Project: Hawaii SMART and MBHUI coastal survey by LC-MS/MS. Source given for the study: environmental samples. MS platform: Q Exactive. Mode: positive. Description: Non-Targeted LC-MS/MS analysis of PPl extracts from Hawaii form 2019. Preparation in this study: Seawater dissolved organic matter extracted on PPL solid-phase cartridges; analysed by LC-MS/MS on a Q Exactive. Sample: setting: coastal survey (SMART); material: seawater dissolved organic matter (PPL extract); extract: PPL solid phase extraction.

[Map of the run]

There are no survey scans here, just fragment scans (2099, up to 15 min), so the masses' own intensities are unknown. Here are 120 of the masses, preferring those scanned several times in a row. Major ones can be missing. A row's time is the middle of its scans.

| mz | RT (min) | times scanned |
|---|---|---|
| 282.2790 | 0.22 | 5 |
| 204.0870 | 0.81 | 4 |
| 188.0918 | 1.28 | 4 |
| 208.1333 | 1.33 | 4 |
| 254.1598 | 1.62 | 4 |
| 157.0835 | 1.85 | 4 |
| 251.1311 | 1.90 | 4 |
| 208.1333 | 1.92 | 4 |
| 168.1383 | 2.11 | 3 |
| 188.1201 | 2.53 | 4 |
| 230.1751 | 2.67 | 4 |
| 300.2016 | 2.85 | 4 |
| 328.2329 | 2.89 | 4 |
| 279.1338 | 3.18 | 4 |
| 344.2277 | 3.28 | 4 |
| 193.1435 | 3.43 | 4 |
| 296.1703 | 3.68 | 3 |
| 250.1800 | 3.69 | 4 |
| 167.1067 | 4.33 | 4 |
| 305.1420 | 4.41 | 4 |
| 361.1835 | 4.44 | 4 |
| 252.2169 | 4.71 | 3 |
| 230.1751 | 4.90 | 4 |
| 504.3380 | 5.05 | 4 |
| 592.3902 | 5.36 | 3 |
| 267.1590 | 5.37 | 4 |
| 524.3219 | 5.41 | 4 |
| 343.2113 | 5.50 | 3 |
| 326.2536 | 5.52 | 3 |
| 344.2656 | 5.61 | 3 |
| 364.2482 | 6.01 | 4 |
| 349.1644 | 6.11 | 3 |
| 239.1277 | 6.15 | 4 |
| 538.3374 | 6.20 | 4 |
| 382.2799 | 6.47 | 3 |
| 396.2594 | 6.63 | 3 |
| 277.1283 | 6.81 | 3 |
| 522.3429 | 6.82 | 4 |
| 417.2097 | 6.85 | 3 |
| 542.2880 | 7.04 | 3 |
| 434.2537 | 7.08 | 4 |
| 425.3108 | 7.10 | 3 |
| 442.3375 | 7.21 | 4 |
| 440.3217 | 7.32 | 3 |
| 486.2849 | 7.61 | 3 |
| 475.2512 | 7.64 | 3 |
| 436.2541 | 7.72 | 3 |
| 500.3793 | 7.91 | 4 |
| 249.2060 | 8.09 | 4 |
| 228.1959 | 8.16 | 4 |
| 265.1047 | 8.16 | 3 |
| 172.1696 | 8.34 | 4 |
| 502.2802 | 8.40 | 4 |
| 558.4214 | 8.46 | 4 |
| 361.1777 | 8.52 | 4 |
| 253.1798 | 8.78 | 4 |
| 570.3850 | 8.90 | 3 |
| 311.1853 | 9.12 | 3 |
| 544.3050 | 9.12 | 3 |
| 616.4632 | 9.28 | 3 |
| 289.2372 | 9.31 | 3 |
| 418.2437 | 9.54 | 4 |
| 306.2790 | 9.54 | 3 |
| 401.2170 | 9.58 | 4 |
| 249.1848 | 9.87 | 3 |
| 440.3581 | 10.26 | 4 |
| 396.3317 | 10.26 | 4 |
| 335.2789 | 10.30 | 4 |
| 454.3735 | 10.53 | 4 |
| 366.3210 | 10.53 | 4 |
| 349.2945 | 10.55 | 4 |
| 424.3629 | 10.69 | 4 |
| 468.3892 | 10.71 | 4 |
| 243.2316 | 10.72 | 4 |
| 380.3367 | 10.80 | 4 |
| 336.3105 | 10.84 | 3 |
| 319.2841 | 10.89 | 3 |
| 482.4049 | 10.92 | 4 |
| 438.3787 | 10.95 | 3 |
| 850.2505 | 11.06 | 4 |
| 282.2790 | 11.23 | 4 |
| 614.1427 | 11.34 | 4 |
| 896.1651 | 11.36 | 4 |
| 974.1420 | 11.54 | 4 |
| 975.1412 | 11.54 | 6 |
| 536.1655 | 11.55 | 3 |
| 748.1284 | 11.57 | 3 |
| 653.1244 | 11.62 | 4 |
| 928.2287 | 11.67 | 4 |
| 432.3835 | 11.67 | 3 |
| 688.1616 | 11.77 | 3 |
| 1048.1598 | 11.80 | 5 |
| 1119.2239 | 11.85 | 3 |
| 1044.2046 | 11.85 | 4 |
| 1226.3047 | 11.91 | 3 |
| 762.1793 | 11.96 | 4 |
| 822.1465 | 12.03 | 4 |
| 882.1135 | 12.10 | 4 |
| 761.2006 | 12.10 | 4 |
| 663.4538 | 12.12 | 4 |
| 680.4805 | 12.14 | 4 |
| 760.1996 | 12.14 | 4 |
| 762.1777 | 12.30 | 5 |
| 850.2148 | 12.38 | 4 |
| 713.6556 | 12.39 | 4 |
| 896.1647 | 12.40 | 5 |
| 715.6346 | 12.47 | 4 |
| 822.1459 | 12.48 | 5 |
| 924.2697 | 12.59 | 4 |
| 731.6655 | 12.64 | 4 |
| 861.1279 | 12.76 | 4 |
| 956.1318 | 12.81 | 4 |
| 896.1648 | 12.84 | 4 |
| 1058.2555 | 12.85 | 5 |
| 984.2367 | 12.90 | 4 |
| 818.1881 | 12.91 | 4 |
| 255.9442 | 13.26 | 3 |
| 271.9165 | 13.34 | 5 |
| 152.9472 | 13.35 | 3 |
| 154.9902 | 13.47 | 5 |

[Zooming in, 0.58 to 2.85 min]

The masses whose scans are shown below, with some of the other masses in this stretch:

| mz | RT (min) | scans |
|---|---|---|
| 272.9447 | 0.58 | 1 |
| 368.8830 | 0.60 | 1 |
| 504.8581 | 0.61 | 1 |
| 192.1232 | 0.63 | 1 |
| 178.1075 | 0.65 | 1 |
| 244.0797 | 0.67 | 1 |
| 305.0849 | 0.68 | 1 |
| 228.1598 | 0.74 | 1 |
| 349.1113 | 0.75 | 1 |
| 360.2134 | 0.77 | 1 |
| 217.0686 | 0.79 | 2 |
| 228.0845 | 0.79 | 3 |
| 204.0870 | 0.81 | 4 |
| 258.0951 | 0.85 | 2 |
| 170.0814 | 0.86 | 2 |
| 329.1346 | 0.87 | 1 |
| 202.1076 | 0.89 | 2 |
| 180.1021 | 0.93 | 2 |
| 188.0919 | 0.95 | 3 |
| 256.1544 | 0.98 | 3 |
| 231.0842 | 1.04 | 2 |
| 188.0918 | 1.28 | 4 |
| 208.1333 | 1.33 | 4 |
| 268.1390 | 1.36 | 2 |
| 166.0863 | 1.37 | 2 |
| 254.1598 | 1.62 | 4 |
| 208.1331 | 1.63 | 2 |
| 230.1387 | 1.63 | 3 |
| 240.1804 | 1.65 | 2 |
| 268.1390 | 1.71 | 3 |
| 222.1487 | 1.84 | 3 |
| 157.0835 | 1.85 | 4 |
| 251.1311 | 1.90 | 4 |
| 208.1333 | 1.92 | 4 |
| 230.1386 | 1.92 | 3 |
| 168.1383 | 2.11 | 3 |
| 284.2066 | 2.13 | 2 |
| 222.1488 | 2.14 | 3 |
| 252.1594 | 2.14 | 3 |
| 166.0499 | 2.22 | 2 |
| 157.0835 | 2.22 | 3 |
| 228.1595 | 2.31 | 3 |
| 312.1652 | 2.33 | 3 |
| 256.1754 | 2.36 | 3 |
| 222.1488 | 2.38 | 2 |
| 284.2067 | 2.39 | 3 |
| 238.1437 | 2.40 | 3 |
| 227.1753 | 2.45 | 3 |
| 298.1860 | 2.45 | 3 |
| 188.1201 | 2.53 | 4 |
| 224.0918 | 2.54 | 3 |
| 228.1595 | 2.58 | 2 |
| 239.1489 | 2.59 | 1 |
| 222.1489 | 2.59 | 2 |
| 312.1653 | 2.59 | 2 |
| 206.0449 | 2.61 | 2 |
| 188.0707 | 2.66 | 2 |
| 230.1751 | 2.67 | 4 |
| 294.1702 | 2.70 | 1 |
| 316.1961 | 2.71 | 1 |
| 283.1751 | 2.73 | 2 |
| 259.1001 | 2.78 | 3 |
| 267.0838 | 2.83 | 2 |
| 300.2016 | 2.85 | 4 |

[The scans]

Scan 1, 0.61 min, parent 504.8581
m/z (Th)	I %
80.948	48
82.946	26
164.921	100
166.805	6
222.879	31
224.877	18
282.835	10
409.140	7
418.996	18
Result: Reads as inorganic or metal-containing ion. Confidence 0.80.

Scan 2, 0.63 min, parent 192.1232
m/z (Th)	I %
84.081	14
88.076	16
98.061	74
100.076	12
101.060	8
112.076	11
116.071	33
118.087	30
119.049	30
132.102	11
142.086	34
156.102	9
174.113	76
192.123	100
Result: Ion C8H18NO4+, likely [M+H]+ of C8H17NO4; structure open. Confidence 0.90.
Assigned peaks: m/z 192.123 precursor | m/z 174.113 C8H16NO3+ | m/z 156.102 C8H14NO2+ | m/z 142.086 C7H12NO2+ | m/z 132.102 C6H14NO2+ | m/z 118.087 C5H12NO2+ | m/z 116.071 C5H10NO2+ | m/z 112.076 C6H10NO+ | m/z 101.060 C5H9O2+ | m/z 100.076 C5H10NO+ | m/z 98.061 C5H8NO+ | m/z 88.076 C4H10NO+ | m/z 84.081 C5H10N+

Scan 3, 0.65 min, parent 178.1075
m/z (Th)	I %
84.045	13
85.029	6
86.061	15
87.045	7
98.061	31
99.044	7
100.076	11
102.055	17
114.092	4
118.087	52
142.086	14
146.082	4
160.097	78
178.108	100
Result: Ion C7H16NO4+, likely [M+H]+ of C7H15NO4; structure open. Confidence 0.90.
Assigned peaks: m/z 178.108 precursor | m/z 160.097 C7H14NO3+ | m/z 146.082 C6H12NO3+ | m/z 142.086 C7H12NO2+ | m/z 118.087 C5H12NO2+ | m/z 114.092 C6H12NO+ | m/z 102.055 C4H8NO2+ | m/z 100.076 C5H10NO+ | m/z 99.044 C5H7O2+ | m/z 98.061 C5H8NO+ | m/z 87.045 C4H7O2+ | m/z 86.061 C4H8NO+ | m/z 85.029 C4H5O2+ | m/z 84.045 C4H6NO+

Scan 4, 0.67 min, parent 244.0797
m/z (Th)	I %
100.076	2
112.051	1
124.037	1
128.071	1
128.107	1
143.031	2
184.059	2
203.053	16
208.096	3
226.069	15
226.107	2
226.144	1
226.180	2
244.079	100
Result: Ion C8H15NNaO6+, likely [M+Na]+ of C8H15NO6; structure open. Confidence 0.93.
Assigned peaks: m/z 244.079 precursor | m/z 226.069 C8H13NNaO5+ | m/z 203.053 C6H12NaO6+ | m/z 184.059 C6H11NNaO4+ | m/z 143.031 C4H8NaO4+ | m/z 128.071 C6H10NO2+ | m/z 124.037 C4H7NNaO2+ | m/z 100.076 C5H10NO+
Structure candidates for C8H15NO6 [M+Na]+, most likely first: N#CCC(O)C(O)C(O)C(O)C(O)CO (in silico) (0.15) | N-Acetyl-D-Mannosamine, CC(=O)NC(C=O)C(O)C(O)C(O)CO (0.13) | N-acetylglucosamine, CC(=O)NC1C(O)OC(CO)C(O)C1O (0.06) | not listed (0.66)

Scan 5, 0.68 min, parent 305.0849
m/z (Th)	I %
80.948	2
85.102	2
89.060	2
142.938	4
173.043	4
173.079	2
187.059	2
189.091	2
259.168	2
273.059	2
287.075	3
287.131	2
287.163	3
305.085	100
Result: Neutral losses: H2O to 287.075, CH4O to 273.059, C5H8O4 to 173.043. Low-mass fragments fit 89.060 C4H9O2+, 85.102 C6H13+. No formula scored well. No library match.

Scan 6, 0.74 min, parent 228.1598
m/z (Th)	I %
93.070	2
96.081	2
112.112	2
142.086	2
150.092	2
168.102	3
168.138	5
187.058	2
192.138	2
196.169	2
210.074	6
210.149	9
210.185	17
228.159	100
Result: Best ion formula, uncertain: C12H22NO3+.

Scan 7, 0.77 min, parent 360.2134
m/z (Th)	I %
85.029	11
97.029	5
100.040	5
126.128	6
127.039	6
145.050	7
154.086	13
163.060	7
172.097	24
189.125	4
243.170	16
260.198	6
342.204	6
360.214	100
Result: Composition C16H30N3O6+; not identified further. Confidence 0.99. Likely class: Carboxylic acids and derivatives.
Assigned peaks: m/z 360.214 precursor | m/z 342.204 C16H28N3O5+ | m/z 260.198 C12H26N3O3+ | m/z 243.170 C12H23N2O3+ | m/z 189.125 C8H17N2O3+ | m/z 172.097 C8H14NO3+ | m/z 163.060 C6H11O5+ | m/z 154.086 C8H12NO2+ | m/z 145.050 C6H9O4+ | m/z 127.039 C6H7O3+ | m/z 126.128 C8H16N+ | m/z 100.040 C4H6NO2+ | m/z 97.029 C5H5O2+ | m/z 85.029 C4H5O2+

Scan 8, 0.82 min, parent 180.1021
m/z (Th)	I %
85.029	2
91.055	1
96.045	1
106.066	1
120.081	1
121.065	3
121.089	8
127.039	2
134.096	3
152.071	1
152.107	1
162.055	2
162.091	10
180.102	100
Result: Ion C10H14NO2+, likely [M+H]+ of C10H13NO2; structure open. Confidence 0.88.
Assigned peaks: m/z 180.102 precursor | m/z 162.091 C10H12NO+ | m/z 152.107 C9H14NO+ | m/z 152.071 C8H10NO2+ | m/z 134.096 C9H12N+ | m/z 121.089 C8H11N+• | m/z 121.065 C8H9O+ | m/z 120.081 C8H10N+ | m/z 106.066 C7H8N+ | m/z 96.045 C5H6NO+ | m/z 91.055 C7H7+ | m/z 85.029 C4H5O2+
Structure candidates for C10H13NO2 [M+H]+, most likely first: fusaric acid, CCCCc1ccc(C(=O)O)nc1 (0.09) | 3-(5-ethyl-2-pyridinyl)propanoic acid, CCc1ccc(CCC(=O)O)nc1 (0.04) | not listed (0.87)

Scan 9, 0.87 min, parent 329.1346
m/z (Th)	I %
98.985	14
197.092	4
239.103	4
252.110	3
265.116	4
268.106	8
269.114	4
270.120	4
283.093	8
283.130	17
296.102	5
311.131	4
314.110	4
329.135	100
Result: Ion C14H21N2O7+, likely [M+H]+ of C14H20N2O7; structure open. Confidence 0.92. Likely class: Carboxylic acids and derivatives.
Assigned peaks: m/z 329.135 precursor | m/z 296.102 C13H16N2O6+• | m/z 283.130 C13H19N2O5+ | m/z 283.093 C12H15N2O6+ | m/z 269.114 C12H17N2O5+ | m/z 268.106 C12H16N2O5+• | m/z 252.110 C12H16N2O4+• | m/z 239.103 C11H15N2O4+ | m/z 197.092 C9H13N2O3+
Structure candidates for C14H20N2O7 [M+H]+, most likely first: CC=C(NC1=C(OC)C(=NCC(=O)O)CC(O)(CO)C1)C(=O)O (0.29) | COC1=C(NCC(=O)O)CC(=CO)C=C1NC(C(=O)O)C(C)O (0.10) | not listed (0.61)

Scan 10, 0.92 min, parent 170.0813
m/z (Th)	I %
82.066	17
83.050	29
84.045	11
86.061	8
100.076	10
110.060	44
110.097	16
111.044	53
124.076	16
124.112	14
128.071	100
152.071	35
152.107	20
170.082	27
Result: Composition C8H12NO3+; not identified further. Confidence 1.00.
Assigned peaks: m/z 170.082 precursor | m/z 152.071 C8H10NO2+ | m/z 128.071 C6H10NO2+ | m/z 124.076 C7H10NO+ | m/z 111.044 C6H7O2+ | m/z 110.060 C6H8NO+ | m/z 100.076 C5H10NO+ | m/z 86.061 C4H8NO+ | m/z 84.045 C4H6NO+ | m/z 83.050 C5H7O+ | m/z 82.066 C5H8N+

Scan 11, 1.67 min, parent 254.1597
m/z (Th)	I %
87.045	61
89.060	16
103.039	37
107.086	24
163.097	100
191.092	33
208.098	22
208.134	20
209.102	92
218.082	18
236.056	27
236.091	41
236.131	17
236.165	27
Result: Ion C10H24NO6+, likely [M+NH4]+ of C10H20O6; structure open. Confidence 0.77.
Assigned peaks: m/z 209.102 C8H17O6+ | m/z 191.092 C8H15O5+ | m/z 163.097 C7H15O4+ | m/z 107.086 C8H11+ | m/z 103.039 C4H7O3+ | m/z 89.060 C4H9O2+ | m/z 87.045 C4H7O2+

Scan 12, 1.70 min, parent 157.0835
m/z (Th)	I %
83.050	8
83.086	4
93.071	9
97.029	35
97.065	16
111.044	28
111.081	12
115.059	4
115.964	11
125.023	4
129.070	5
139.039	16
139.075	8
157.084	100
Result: Low-mass fragments fit 111.044 C6H7O2+, 97.029 C5H5O2+, 83.050 C5H7O+. No formula scored well. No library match.

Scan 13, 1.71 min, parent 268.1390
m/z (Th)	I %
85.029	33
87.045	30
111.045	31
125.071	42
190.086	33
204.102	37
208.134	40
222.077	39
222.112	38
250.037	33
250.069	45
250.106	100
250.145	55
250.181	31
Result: Best ion formula, uncertain: C10H22NO7+. This spectrum alone may not be enough to confirm it.

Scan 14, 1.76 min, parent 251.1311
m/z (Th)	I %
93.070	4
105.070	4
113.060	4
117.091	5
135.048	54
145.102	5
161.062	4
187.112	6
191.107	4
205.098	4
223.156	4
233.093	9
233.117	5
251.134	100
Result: Low-mass fragments fit 145.102 C11H13+, 117.091 C6H13O2+, 105.070 C8H9+, 93.070 C7H9+. Candidate ion formulas, none certain: C11H23O4S+ 0.22. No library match.

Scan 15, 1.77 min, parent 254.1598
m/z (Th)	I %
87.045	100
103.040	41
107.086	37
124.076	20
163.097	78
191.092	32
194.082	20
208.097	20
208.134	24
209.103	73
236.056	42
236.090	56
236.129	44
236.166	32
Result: Ion C10H24NO6+, likely [M+NH4]+ of C10H20O6; structure open. Confidence 0.76.
Assigned peaks: m/z 209.103 C8H17O6+ | m/z 191.092 C8H15O5+ | m/z 163.097 C7H15O4+ | m/z 107.086 C8H11+ | m/z 103.040 C4H7O3+ | m/z 87.045 C4H7O2+

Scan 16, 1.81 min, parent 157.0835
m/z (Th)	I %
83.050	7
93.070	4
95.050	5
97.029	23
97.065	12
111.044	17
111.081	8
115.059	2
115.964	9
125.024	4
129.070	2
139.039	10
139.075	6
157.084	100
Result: Low-mass fragments fit 111.044 C6H7O2+, 97.029 C5H5O2+, 83.050 C5H7O+. No formula scored well. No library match.

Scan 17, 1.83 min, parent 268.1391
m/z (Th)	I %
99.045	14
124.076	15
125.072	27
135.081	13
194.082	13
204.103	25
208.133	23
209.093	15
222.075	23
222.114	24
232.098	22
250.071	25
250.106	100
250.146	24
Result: Best ion formula, uncertain: C10H22NO7+. This spectrum alone may not be enough to confirm it.

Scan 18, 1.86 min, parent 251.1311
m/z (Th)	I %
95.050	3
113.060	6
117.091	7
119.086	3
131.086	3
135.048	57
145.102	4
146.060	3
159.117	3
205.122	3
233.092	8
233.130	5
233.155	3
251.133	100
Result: Low-mass fragments fit 159.117 C12H15+, 145.102 C11H13+, 131.086 C10H11+, 119.086 C9H11+, 117.091 C6H13O2+. Candidate ion formulas, none certain: C11H23O4S+ 0.31. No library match.

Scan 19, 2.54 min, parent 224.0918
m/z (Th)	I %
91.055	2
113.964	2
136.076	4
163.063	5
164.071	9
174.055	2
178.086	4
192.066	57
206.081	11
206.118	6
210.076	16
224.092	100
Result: Ion C11H14NO4+, likely [M+H]+ of C11H13NO4; structure open. Confidence 0.78.
Assigned peaks: m/z 224.092 precursor | m/z 210.076 C10H12NO4+ | m/z 206.081 C11H12NO3+ | m/z 192.066 C10H10NO3+ | m/z 178.086 C10H12NO2+ | m/z 174.055 C10H8NO2+ | m/z 164.071 C9H10NO2+ | m/z 136.076 C8H10NO+ | m/z 91.055 C7H7+

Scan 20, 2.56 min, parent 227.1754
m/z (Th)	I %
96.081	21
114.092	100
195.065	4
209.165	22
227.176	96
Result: Composition C12H23N2O2+; not identified further. Confidence 0.98.
Assigned peaks: m/z 227.176 precursor | m/z 209.165 C12H21N2O+ | m/z 114.092 C6H12NO+ | m/z 96.081 C6H10N+

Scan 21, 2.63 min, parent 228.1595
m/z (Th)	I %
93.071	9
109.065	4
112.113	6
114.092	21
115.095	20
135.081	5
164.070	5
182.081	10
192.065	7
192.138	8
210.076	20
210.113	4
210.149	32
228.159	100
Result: Composition C12H22NO3+; not identified further. Confidence 0.98.
Assigned peaks: m/z 228.159 precursor | m/z 210.149 C12H20NO2+ | m/z 192.138 C12H18NO+ | m/z 135.081 C9H11O+ | m/z 114.092 C6H12NO+ | m/z 112.113 C7H14N+ | m/z 109.065 C7H9O+ | m/z 93.071 C7H9+

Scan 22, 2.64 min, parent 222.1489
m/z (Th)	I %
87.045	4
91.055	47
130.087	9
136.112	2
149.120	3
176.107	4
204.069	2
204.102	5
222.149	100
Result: Composition C13H20NO2+; not identified further. Confidence 1.00.
Assigned peaks: m/z 222.149 precursor | m/z 176.107 C11H14NO+ | m/z 136.112 C9H14N+ | m/z 130.087 C6H12NO2+ | m/z 91.055 C7H7+ | m/z 87.045 C4H7O2+

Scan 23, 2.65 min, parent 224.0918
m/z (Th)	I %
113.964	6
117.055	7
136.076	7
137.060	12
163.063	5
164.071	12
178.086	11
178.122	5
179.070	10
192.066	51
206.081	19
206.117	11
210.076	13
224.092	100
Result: Ion C11H14NO4+, likely [M+H]+ of C11H13NO4; structure open. Confidence 0.75.
Assigned peaks: m/z 224.092 precursor | m/z 210.076 C10H12NO4+ | m/z 206.081 C11H12NO3+ | m/z 192.066 C10H10NO3+ | m/z 179.070 C10H11O3+ | m/z 178.086 C10H12NO2+ | m/z 164.071 C9H10NO2+ | m/z 137.060 C8H9O2+ | m/z 136.076 C8H10NO+ | m/z 117.055 C5H9O3+

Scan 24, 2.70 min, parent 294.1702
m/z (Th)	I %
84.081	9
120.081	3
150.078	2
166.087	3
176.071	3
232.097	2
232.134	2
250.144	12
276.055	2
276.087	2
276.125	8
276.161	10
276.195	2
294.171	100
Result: Composition C16H24NO4+; not identified further. Confidence 0.97.
Assigned peaks: m/z 294.171 precursor | m/z 276.161 C16H22NO3+ | m/z 250.144 C14H20NO3+ | m/z 232.134 C14H18NO2+ | m/z 232.097 C13H14NO3+ | m/z 176.071 C10H10NO2+ | m/z 166.087 C9H12NO2+ | m/z 120.081 C8H10N+ | m/z 84.081 C5H10N+

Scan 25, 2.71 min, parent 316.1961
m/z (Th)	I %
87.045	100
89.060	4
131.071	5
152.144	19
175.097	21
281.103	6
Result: Best ion formula, uncertain: C12H30NO8+. Confidence 0.66.
Assigned peaks: m/z 152.144 C10H18N+ | m/z 131.071 C6H11O3+ | m/z 89.060 C4H9O2+ | m/z 87.045 C4H7O2+

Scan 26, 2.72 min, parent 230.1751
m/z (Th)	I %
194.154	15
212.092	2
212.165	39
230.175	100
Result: Level 3: related to the [M+H]+ ion of swainsonine, OC1CN2CCCC(O)C2C1O, with +C4H8 (+56.0626 Da). 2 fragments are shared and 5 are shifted. Ion C12H24NO3+, neutral C12H23NO3. The link is tentative.
Assigned peaks: m/z 230.175 precursor | m/z 212.165 C12H22NO2+ | m/z 194.154 C12H20NO+

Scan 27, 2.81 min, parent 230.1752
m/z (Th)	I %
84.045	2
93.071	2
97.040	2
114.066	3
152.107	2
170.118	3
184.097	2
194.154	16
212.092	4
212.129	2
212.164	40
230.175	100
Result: Ion C12H24NO3+, likely [M+H]+ of C12H23NO3; structure open. Confidence 0.92.
Assigned peaks: m/z 230.175 precursor | m/z 212.164 C12H22NO2+ | m/z 194.154 C12H20NO+ | m/z 170.118 C9H16NO2+ | m/z 152.107 C9H14NO+ | m/z 93.071 C7H9+ | m/z 84.045 C4H6NO+

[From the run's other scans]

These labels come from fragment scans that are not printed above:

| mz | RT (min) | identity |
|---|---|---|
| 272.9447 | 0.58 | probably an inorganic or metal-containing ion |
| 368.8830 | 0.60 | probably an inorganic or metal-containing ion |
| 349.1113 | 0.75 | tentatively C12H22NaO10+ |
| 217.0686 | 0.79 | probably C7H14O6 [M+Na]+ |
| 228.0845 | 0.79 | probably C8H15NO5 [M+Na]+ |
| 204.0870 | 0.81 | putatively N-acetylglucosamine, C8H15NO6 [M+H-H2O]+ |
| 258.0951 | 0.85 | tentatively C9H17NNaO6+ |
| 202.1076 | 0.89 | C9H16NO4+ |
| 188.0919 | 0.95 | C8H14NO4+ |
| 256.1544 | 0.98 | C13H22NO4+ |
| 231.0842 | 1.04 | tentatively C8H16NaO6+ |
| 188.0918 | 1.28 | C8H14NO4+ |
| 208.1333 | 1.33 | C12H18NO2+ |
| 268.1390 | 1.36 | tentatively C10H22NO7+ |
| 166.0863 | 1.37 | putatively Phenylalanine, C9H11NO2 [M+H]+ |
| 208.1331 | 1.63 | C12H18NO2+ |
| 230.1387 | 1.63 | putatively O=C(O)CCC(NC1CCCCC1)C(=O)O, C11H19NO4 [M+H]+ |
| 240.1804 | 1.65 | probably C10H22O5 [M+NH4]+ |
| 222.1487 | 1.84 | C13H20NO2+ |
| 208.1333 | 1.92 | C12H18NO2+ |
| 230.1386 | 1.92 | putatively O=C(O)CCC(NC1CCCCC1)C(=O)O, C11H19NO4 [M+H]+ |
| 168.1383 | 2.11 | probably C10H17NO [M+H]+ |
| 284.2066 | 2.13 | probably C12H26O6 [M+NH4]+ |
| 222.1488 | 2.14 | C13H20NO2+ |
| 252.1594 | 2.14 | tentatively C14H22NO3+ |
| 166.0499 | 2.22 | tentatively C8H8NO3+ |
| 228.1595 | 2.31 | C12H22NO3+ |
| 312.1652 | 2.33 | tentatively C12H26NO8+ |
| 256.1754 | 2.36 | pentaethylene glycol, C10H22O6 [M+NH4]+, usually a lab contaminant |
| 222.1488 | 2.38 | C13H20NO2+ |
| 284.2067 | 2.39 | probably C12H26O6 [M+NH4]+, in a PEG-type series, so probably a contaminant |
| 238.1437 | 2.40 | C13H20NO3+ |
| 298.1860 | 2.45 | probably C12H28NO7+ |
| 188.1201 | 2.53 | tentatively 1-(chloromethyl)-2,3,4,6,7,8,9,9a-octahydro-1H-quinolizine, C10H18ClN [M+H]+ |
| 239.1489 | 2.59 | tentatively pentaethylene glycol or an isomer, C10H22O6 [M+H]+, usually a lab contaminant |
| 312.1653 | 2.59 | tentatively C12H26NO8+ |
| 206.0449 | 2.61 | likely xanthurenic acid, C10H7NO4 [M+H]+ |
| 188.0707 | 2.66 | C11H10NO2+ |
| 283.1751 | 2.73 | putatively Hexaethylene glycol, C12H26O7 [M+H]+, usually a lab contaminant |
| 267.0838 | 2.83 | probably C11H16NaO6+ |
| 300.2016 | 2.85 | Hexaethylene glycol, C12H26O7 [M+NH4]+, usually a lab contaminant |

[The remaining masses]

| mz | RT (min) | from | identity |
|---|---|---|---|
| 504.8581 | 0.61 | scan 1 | probably an inorganic or metal-containing ion |
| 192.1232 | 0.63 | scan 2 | probably C8H17NO4 [M+H]+ |
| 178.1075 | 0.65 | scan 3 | probably C7H15NO4 [M+H]+ |
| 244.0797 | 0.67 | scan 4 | probably C8H15NO6 [M+Na]+ |
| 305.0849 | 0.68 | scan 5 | unknown |
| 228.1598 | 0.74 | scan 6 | tentatively C12H22NO3+ |
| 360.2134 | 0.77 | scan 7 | C16H30N3O6+ |
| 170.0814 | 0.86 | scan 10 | C8H12NO3+ |
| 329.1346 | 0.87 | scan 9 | probably C14H20N2O7 [M+H]+ |
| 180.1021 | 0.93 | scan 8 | probably C10H13NO2 [M+H]+ |
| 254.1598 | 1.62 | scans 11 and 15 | probably C10H20O6 [M+NH4]+ |
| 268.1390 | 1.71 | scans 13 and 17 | tentatively C10H22NO7+ |
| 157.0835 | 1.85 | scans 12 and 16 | unknown |
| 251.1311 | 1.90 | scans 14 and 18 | unknown |
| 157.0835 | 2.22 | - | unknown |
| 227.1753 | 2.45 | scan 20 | C12H23N2O2+ |
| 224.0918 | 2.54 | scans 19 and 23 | probably C11H13NO4 [M+H]+ |
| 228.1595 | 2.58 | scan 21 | C12H22NO3+ |
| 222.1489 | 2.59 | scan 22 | C13H20NO2+ |
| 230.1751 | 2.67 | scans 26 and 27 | probably C12H23NO3 [M+H]+ |
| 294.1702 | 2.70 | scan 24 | C16H24NO4+ |
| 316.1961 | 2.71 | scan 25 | tentatively C12H30NO8+ |
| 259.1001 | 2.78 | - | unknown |